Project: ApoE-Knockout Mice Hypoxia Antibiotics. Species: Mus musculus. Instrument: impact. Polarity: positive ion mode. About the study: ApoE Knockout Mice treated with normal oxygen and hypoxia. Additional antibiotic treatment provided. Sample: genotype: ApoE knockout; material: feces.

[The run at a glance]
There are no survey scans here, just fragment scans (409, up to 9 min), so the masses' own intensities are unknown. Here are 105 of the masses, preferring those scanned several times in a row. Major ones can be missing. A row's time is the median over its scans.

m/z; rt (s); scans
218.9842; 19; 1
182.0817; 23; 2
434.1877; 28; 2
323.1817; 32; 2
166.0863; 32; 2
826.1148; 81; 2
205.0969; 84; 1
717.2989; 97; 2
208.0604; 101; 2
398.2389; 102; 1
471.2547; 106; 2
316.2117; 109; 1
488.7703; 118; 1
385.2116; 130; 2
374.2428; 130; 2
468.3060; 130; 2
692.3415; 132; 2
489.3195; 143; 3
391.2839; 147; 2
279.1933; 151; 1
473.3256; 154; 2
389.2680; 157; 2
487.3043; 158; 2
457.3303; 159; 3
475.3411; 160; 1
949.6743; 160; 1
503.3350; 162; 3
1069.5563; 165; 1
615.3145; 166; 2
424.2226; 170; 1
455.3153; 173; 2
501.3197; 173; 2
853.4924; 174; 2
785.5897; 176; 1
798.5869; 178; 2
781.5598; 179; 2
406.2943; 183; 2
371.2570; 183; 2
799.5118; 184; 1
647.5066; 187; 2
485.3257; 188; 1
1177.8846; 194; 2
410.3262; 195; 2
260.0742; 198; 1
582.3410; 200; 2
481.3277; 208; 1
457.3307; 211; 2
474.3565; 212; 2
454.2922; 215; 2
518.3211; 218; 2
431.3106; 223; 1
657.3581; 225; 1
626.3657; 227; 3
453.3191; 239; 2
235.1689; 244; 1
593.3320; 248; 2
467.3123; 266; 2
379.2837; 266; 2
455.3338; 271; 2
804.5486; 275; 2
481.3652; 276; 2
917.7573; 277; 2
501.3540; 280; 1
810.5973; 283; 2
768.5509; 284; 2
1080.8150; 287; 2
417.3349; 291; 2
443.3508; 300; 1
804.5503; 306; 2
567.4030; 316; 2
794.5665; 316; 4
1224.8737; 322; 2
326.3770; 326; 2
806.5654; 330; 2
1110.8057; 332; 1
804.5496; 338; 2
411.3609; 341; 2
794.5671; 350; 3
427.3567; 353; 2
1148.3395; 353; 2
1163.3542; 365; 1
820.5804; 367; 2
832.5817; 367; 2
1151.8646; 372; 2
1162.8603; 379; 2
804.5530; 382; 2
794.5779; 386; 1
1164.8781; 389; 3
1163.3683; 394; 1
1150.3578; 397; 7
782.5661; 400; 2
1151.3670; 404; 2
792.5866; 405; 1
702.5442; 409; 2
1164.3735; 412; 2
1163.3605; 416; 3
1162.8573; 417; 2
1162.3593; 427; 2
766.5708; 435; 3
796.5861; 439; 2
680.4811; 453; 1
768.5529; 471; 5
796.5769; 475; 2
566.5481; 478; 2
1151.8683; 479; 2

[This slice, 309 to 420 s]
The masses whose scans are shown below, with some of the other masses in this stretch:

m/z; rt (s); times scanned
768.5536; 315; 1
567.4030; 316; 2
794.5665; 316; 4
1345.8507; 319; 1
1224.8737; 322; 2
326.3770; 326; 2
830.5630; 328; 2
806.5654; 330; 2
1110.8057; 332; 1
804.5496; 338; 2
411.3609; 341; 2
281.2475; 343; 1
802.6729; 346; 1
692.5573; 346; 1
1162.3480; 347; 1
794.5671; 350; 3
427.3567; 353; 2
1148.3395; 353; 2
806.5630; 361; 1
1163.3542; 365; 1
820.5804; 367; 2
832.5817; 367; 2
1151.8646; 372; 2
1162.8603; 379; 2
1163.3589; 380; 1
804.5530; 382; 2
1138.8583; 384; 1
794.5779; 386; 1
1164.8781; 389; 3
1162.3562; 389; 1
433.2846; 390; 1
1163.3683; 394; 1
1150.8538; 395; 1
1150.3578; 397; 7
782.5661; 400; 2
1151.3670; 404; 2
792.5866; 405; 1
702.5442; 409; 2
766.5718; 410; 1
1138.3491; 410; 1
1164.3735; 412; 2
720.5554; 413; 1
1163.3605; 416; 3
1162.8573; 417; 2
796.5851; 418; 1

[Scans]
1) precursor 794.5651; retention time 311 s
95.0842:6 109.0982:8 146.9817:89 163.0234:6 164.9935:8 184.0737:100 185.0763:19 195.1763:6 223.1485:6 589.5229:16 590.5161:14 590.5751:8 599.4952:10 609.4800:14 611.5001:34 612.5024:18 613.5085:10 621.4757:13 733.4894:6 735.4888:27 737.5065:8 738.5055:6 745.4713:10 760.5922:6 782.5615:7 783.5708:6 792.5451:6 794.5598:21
Ion C45H81NO8P+, likely [M+H]+ of C45H80NO8P; structure open. Confidence 0.91. Likely class: Glycerophospholipids. A better scan would help confirm this.
Peaks:
  164.9935 = C4H6O5P+
  184.0737 = C5H15NO4P+
  223.1485 = C17H19+
  590.5161 = C37H68NO4+
  737.5065 = C42H74O8P+ (loss of C3H7N)
  738.5055 = C41H73NO8P+ (loss of C4H8)
  794.5598 = C45H81NO8P+ precursor

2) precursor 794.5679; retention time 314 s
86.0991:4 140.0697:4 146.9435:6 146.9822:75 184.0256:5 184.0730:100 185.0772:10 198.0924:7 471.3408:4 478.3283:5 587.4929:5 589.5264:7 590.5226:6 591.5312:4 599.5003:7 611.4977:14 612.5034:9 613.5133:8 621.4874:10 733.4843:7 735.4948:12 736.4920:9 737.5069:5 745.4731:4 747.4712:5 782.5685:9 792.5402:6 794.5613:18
Ion C45H81NO8P+, likely [M+H]+ of C45H80NO8P; structure open. A better scan would help confirm this. Confidence 0.91.
Peaks:
  184.0730 = C5H15NO4P+
  471.3408 = C23H52O7P+
  478.3283 = C24H49NO6P+
  590.5226 = C34H73NO4P+
  591.5312 = C38H71O4+
  599.5003 = C39H67O4+
  735.4948 = C42H72O8P+ (loss of C3H9N)
  736.4920 = C41H71NO8P+ (loss of C4H10)
  737.5069 = C42H74O8P+ (loss of C3H7N)
  794.5613 = C45H81NO8P+ precursor

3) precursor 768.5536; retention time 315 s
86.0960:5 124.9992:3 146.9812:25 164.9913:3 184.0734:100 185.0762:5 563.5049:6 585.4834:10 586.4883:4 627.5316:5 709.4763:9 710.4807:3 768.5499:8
Tentative composition C43H79NO8P+.
Peaks:
  86.0960 = C5H12N+
  184.0734 = C5H15NO4P+
  585.4834 = C38H65O4+
  627.5316 = C41H71O4+
  709.4763 = C40H70O8P+ (loss of C3H9N)
  768.5499 = C43H79NO8P+ precursor

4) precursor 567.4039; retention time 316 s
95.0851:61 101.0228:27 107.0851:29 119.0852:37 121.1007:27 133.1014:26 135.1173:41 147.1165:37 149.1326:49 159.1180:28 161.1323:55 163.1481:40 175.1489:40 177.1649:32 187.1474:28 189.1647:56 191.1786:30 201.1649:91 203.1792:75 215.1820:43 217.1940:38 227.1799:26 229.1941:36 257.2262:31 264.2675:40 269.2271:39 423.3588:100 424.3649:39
Tentative composition C36H55O5+. Confidence 0.84. Likely class: Prenol lipids.
Peaks:
  95.0851 = C7H11+
  101.0228 = C4H5O3+
  107.0851 = C8H11+
  119.0852 = C9H11+
  121.1007 = C9H13+
  133.1014 = C10H13+
  135.1173 = C10H15+
  147.1165 = C11H15+
  149.1326 = C11H17+
  161.1323 = C12H17+
  163.1481 = C12H19+
  175.1489 = C13H19+
  187.1474 = C14H19+
  191.1786 = C14H23+
  203.1792 = C15H23+
  217.1940 = C16H25+
  227.1799 = C17H23+
  229.1941 = C17H25+
  257.2262 = C19H29+
  269.2271 = C20H29+
  423.3588 = C30H47O+

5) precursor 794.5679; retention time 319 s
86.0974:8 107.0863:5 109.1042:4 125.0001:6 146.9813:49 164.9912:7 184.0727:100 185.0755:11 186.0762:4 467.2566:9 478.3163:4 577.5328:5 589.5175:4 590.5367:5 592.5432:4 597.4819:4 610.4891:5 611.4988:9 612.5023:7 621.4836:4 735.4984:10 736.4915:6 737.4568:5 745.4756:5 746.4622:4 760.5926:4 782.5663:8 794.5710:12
Ion C45H81NO8P+, likely [M+H]+ of C45H80NO8P; structure open. A better scan would help confirm this. Confidence 0.89.
Peaks:
  107.0863 = C8H11+
  125.0001 = C2H6O4P+
  184.0727 = C5H15NO4P+
  467.2566 = C25H40O6P+
  589.5175 = C38H69O4+
  621.4836 = C34H70O7P+
  735.4984 = C42H72O8P+ (loss of C3H9N)
  736.4915 = C41H71NO8P+ (loss of C4H10)
  794.5710 = C45H81NO8P+ precursor

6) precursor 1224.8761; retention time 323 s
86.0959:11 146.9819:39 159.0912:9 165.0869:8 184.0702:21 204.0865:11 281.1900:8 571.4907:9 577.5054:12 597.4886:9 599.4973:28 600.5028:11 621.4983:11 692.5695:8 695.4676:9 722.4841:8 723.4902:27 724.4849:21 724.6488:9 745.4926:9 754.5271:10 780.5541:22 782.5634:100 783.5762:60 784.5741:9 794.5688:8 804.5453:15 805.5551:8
Fragments with one fitting formula: 159.0912 C10H11N2+, 86.0959 C5H12N+. No formula scored well. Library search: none.

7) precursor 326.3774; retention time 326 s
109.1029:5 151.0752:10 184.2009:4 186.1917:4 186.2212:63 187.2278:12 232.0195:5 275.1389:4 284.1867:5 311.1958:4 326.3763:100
[M]+ of C22H48N; a weak lead is Didecyl-dimethylammonium, CCCCCCCCCC[N+](C)(C)CCCCCCCCCC or something close to it. Confidence 0.58. Likely class: Organonitrogen compounds. A better scan would help confirm this.
Peaks:
  186.2212 = C12H28N+
  326.3763 = C22H48N+ precursor

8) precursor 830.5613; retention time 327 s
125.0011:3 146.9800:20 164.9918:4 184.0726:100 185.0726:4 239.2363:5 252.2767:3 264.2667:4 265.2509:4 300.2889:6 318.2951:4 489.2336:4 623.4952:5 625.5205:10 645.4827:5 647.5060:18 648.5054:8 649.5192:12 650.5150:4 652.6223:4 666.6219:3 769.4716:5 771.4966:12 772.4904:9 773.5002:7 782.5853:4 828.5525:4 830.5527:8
Composition C46H82NNaO8P+; not identified further. Confidence 0.94. Likely class: Glycerophospholipids.
Peaks:
  239.2363 = C16H31O+
  300.2889 = C18H38NO2+
  647.5060 = C43H67O4+
  648.5054 = C37H72NNaO4P+
  771.4966 = C43H73NaO8P+ (loss of C3H9N)
  772.4904 = C42H72NNaO8P+ (loss of C4H10)

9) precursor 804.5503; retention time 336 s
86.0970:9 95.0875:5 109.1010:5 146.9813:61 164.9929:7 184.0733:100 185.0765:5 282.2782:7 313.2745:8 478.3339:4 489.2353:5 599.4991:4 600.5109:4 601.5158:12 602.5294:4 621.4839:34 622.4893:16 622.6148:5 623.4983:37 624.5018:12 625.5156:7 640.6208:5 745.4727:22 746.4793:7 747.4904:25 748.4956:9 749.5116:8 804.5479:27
Tentatively the lipid PC 38:7 (C46H78NO8P, [M+H]+). A better scan would help confirm this. Confidence 0.65.
Peaks:
  86.0970 = C5H12N+
  109.1010 = C8H13+
  184.0733 = C5H15NO4P+
  282.2782 = C18H36NO+
  313.2745 = C19H37O3+
  599.4991 = C39H67O4+
  601.5158 = C39H69O4+
  747.4904 = C43H72O8P+ (loss of C3H7N)
  749.5116 = C43H74O8P+ (loss of C3H5N)
  804.5479 = C46H79NO8P+ precursor

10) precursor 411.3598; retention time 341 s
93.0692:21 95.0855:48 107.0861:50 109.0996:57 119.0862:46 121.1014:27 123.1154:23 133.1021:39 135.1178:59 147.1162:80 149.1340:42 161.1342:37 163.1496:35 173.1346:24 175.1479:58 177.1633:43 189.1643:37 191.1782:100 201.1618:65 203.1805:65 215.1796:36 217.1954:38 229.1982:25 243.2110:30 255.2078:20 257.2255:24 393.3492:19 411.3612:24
Ion C29H47O+, likely [M+H]+ of C29H46O; structure open. Confidence 0.82.
Peaks:
  93.0692 = C7H9+
  95.0855 = C7H11+
  107.0861 = C8H11+
  119.0862 = C9H11+
  121.1014 = C9H13+
  147.1162 = C11H15+
  175.1479 = C13H19+
  177.1633 = C13H21+
  189.1643 = C14H21+
  191.1782 = C14H23+
  215.1796 = C16H23+
  217.1954 = C16H25+
  243.2110 = C18H27+
  257.2255 = C19H29+
  393.3492 = C29H45+ (loss of H2O)
  411.3612 = C29H47O+ precursor
Ranked candidates for C29H46O [M+H]+:
  CC1(C)CCC2CCC3(C)C(=CCC4C5(C)CCC(=O)C(C)(C)C5CCC43C)C2C1, p=29%
  CC1CCC2(C)CCC3(C)C(=CCC4C5(C)CCC(=O)C(C)C5CCC43C)C2C1C, p=3%
  not listed, p=68%

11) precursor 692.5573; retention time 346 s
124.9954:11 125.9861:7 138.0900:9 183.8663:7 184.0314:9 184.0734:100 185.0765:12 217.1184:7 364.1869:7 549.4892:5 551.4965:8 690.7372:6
Lipid: PC O-30:0 (C38H78NO7P, [M+H]+).
Peaks:
  184.0734 = C5H15NO4P+
  364.1869 = C16H31NO6P+
  549.4892 = C35H65O4+

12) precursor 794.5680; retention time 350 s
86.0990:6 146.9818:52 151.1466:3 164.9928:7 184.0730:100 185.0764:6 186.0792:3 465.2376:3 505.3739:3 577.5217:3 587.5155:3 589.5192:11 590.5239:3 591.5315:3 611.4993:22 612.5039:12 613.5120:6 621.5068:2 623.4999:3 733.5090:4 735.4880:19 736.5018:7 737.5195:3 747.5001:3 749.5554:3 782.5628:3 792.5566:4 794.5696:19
Ion C45H81NO8P+, likely [M+H]+ of C45H80NO8P; structure open. Confidence 0.91. Likely class: Glycerophospholipids. A better scan would help confirm this.
Peaks:
  184.0730 = C5H15NO4P+
  589.5192 = C38H69O4+
  794.5696 = C45H81NO8P+ precursor

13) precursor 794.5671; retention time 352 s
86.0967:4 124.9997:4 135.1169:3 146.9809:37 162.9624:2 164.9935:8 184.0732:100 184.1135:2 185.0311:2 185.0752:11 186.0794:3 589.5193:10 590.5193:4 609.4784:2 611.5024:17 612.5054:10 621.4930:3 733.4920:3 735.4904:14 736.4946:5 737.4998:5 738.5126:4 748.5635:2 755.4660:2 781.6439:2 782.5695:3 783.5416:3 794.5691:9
Ion C45H81NO8P+, likely [M+H]+ of C45H80NO8P; structure open. A better scan would help confirm this. Confidence 0.91.
Peaks:
  86.0967 = C5H12N+
  164.9935 = C4H6O5P+
  184.0732 = C5H15NO4P+
  589.5193 = C38H69O4+
  735.4904 = C42H72O8P+ (loss of C3H9N)
  794.5691 = C45H81NO8P+ precursor

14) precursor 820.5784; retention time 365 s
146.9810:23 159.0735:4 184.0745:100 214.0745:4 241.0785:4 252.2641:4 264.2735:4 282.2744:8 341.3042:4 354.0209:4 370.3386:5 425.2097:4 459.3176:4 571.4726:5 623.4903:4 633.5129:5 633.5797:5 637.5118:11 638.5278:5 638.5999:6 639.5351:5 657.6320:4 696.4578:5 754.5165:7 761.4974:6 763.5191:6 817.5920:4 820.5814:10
Tentative composition C47H83NO8P+.
Peaks:
  571.4726 = C37H63O4+
  633.5797 = C41H77O4+
  696.4578 = C38H67NO8P+
  754.5165 = C45H73NO6P+
  820.5814 = C47H83NO8P+ precursor

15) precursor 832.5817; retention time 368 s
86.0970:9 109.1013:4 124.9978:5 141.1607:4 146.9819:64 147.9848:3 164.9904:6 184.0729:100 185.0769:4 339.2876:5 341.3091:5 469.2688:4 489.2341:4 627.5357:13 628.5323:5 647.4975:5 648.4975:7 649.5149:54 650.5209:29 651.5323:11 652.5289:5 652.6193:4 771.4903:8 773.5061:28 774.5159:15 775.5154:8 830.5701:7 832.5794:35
Tentative composition C46H84NNaO8P+. Confidence 0.61. Likely class: Glycerophospholipids.
Peaks:
  86.0970 = C5H12N+
  146.9819 = C2H5NaO4P+
  489.2341 = C25H39NaO6P+
  627.5357 = C41H71O4+
  650.5209 = C37H74NNaO4P+
  773.5061 = C43H75NaO8P+ (loss of C3H9N)
  774.5159 = C43H76NaO8P+•
  832.5794 = C46H84NNaO8P+ precursor

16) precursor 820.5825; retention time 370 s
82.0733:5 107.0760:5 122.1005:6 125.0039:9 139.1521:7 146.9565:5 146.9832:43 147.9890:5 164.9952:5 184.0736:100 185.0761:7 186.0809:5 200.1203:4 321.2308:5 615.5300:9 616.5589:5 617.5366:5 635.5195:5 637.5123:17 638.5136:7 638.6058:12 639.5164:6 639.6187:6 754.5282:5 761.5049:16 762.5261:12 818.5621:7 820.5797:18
Tentative composition C47H83NO8P+.
Peaks:
  146.9832 = C4H4O4P+
  164.9952 = C4H6O5P+
  184.0736 = C5H15NO4P+
  615.5300 = C40H71O4+
  820.5797 = C47H83NO8P+ precursor

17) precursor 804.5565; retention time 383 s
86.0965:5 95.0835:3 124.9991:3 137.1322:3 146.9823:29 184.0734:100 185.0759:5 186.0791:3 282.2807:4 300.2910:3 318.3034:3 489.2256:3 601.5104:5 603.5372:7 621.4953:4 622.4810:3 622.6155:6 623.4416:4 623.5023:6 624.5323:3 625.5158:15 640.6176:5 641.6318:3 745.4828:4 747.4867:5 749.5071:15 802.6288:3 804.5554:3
Probably PC 38:7, C46H78NO8P, as [M+H]+. A better scan would help confirm this. Confidence 0.85.
Peaks:
  86.0965 = C5H12N+
  184.0734 = C5H15NO4P+
  745.4828 = C43H70O8P+ (loss of C3H9N)
  749.5071 = C43H74O8P+ (loss of C3H5N)
  804.5554 = C46H79NO8P+ precursor

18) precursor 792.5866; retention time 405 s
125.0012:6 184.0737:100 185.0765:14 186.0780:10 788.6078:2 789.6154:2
ether phosphatidylcholine; PC O-38:6; C46H82NO7P; [M+H]+. Sum composition; the individual chains are not resolved.
Peaks:
  184.0737 = C5H15NO4P+

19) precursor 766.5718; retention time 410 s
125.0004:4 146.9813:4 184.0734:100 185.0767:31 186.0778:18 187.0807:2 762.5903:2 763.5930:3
Tentative composition C44H81NO7P+. Confidence 0.81. Likely class: Glycerophospholipids. A better scan would help confirm this.
Peaks:
  184.0734 = C5H15NO4P+

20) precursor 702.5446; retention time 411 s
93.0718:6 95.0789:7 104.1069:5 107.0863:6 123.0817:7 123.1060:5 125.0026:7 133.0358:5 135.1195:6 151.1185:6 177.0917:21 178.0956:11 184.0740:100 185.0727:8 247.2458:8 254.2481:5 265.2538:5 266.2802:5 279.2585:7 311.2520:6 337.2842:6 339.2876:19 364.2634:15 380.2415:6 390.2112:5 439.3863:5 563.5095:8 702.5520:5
Tentative composition C39H77NO7P+. Confidence 0.76. Likely class: Glycerophospholipids.
Peaks:
  104.1069 = C5H14NO+
  107.0863 = C8H11+
  177.0917 = C11H13O2+
  184.0740 = C5H15NO4P+
  254.2481 = C16H32NO+
  337.2842 = C18H42O3P+
  339.2876 = C21H39O3+
  364.2634 = C25H34NO+

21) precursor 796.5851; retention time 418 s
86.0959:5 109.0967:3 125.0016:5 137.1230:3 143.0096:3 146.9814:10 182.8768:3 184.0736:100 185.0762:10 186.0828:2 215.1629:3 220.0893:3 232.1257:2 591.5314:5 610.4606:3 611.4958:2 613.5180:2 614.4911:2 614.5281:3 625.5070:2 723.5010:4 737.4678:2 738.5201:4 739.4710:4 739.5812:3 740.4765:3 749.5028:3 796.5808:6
Ion C45H83NO8P+, likely [M+H]+ of C45H82NO8P; structure open. Confidence 0.90. Likely class: Glycerophospholipids.
Peaks:
  86.0959 = C5H12N+
  184.0736 = C5H15NO4P+
  591.5314 = C38H71O4+
  796.5808 = C45H83NO8P+ precursor

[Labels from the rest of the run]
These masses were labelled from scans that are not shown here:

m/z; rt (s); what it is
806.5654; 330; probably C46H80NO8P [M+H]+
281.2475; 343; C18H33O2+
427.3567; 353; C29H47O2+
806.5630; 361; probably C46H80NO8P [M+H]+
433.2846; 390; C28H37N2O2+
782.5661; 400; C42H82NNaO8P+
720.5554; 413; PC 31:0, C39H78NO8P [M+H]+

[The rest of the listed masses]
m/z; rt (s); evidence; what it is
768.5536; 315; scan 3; tentatively C43H79NO8P+
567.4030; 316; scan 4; tentatively C36H55O5+
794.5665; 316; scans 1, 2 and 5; probably C45H80NO8P [M+H]+
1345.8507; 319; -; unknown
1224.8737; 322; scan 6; unknown
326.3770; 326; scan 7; tentatively Didecyl-dimethylammonium or an isomer, C22H48N [M]+, usually a lab contaminant
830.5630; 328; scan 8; C46H82NNaO8P+
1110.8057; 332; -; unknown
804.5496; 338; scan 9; tentatively PC 38:7, C46H78NO8P [M+H]+
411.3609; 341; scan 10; probably C29H46O [M+H]+
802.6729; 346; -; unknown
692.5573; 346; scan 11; PC O-30:0, C38H78NO7P [M+H]+
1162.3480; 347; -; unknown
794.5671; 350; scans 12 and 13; probably C45H80NO8P [M+H]+
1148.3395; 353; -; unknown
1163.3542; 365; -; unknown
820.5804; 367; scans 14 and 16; tentatively C47H83NO8P+
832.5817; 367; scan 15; tentatively C46H84NNaO8P+
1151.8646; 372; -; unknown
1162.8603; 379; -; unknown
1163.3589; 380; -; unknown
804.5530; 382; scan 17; likely PC 38:7, C46H78NO8P [M+H]+
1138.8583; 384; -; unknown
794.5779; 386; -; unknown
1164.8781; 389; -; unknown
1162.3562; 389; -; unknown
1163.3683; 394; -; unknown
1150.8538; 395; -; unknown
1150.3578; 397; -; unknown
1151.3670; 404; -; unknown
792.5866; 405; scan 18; PC O-38:6, C46H82NO7P [M+H]+
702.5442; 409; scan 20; tentatively C39H77NO7P+
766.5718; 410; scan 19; tentatively C44H81NO7P+
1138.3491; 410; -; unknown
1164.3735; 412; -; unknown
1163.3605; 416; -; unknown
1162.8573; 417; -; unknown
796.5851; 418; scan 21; probably C45H82NO8P [M+H]+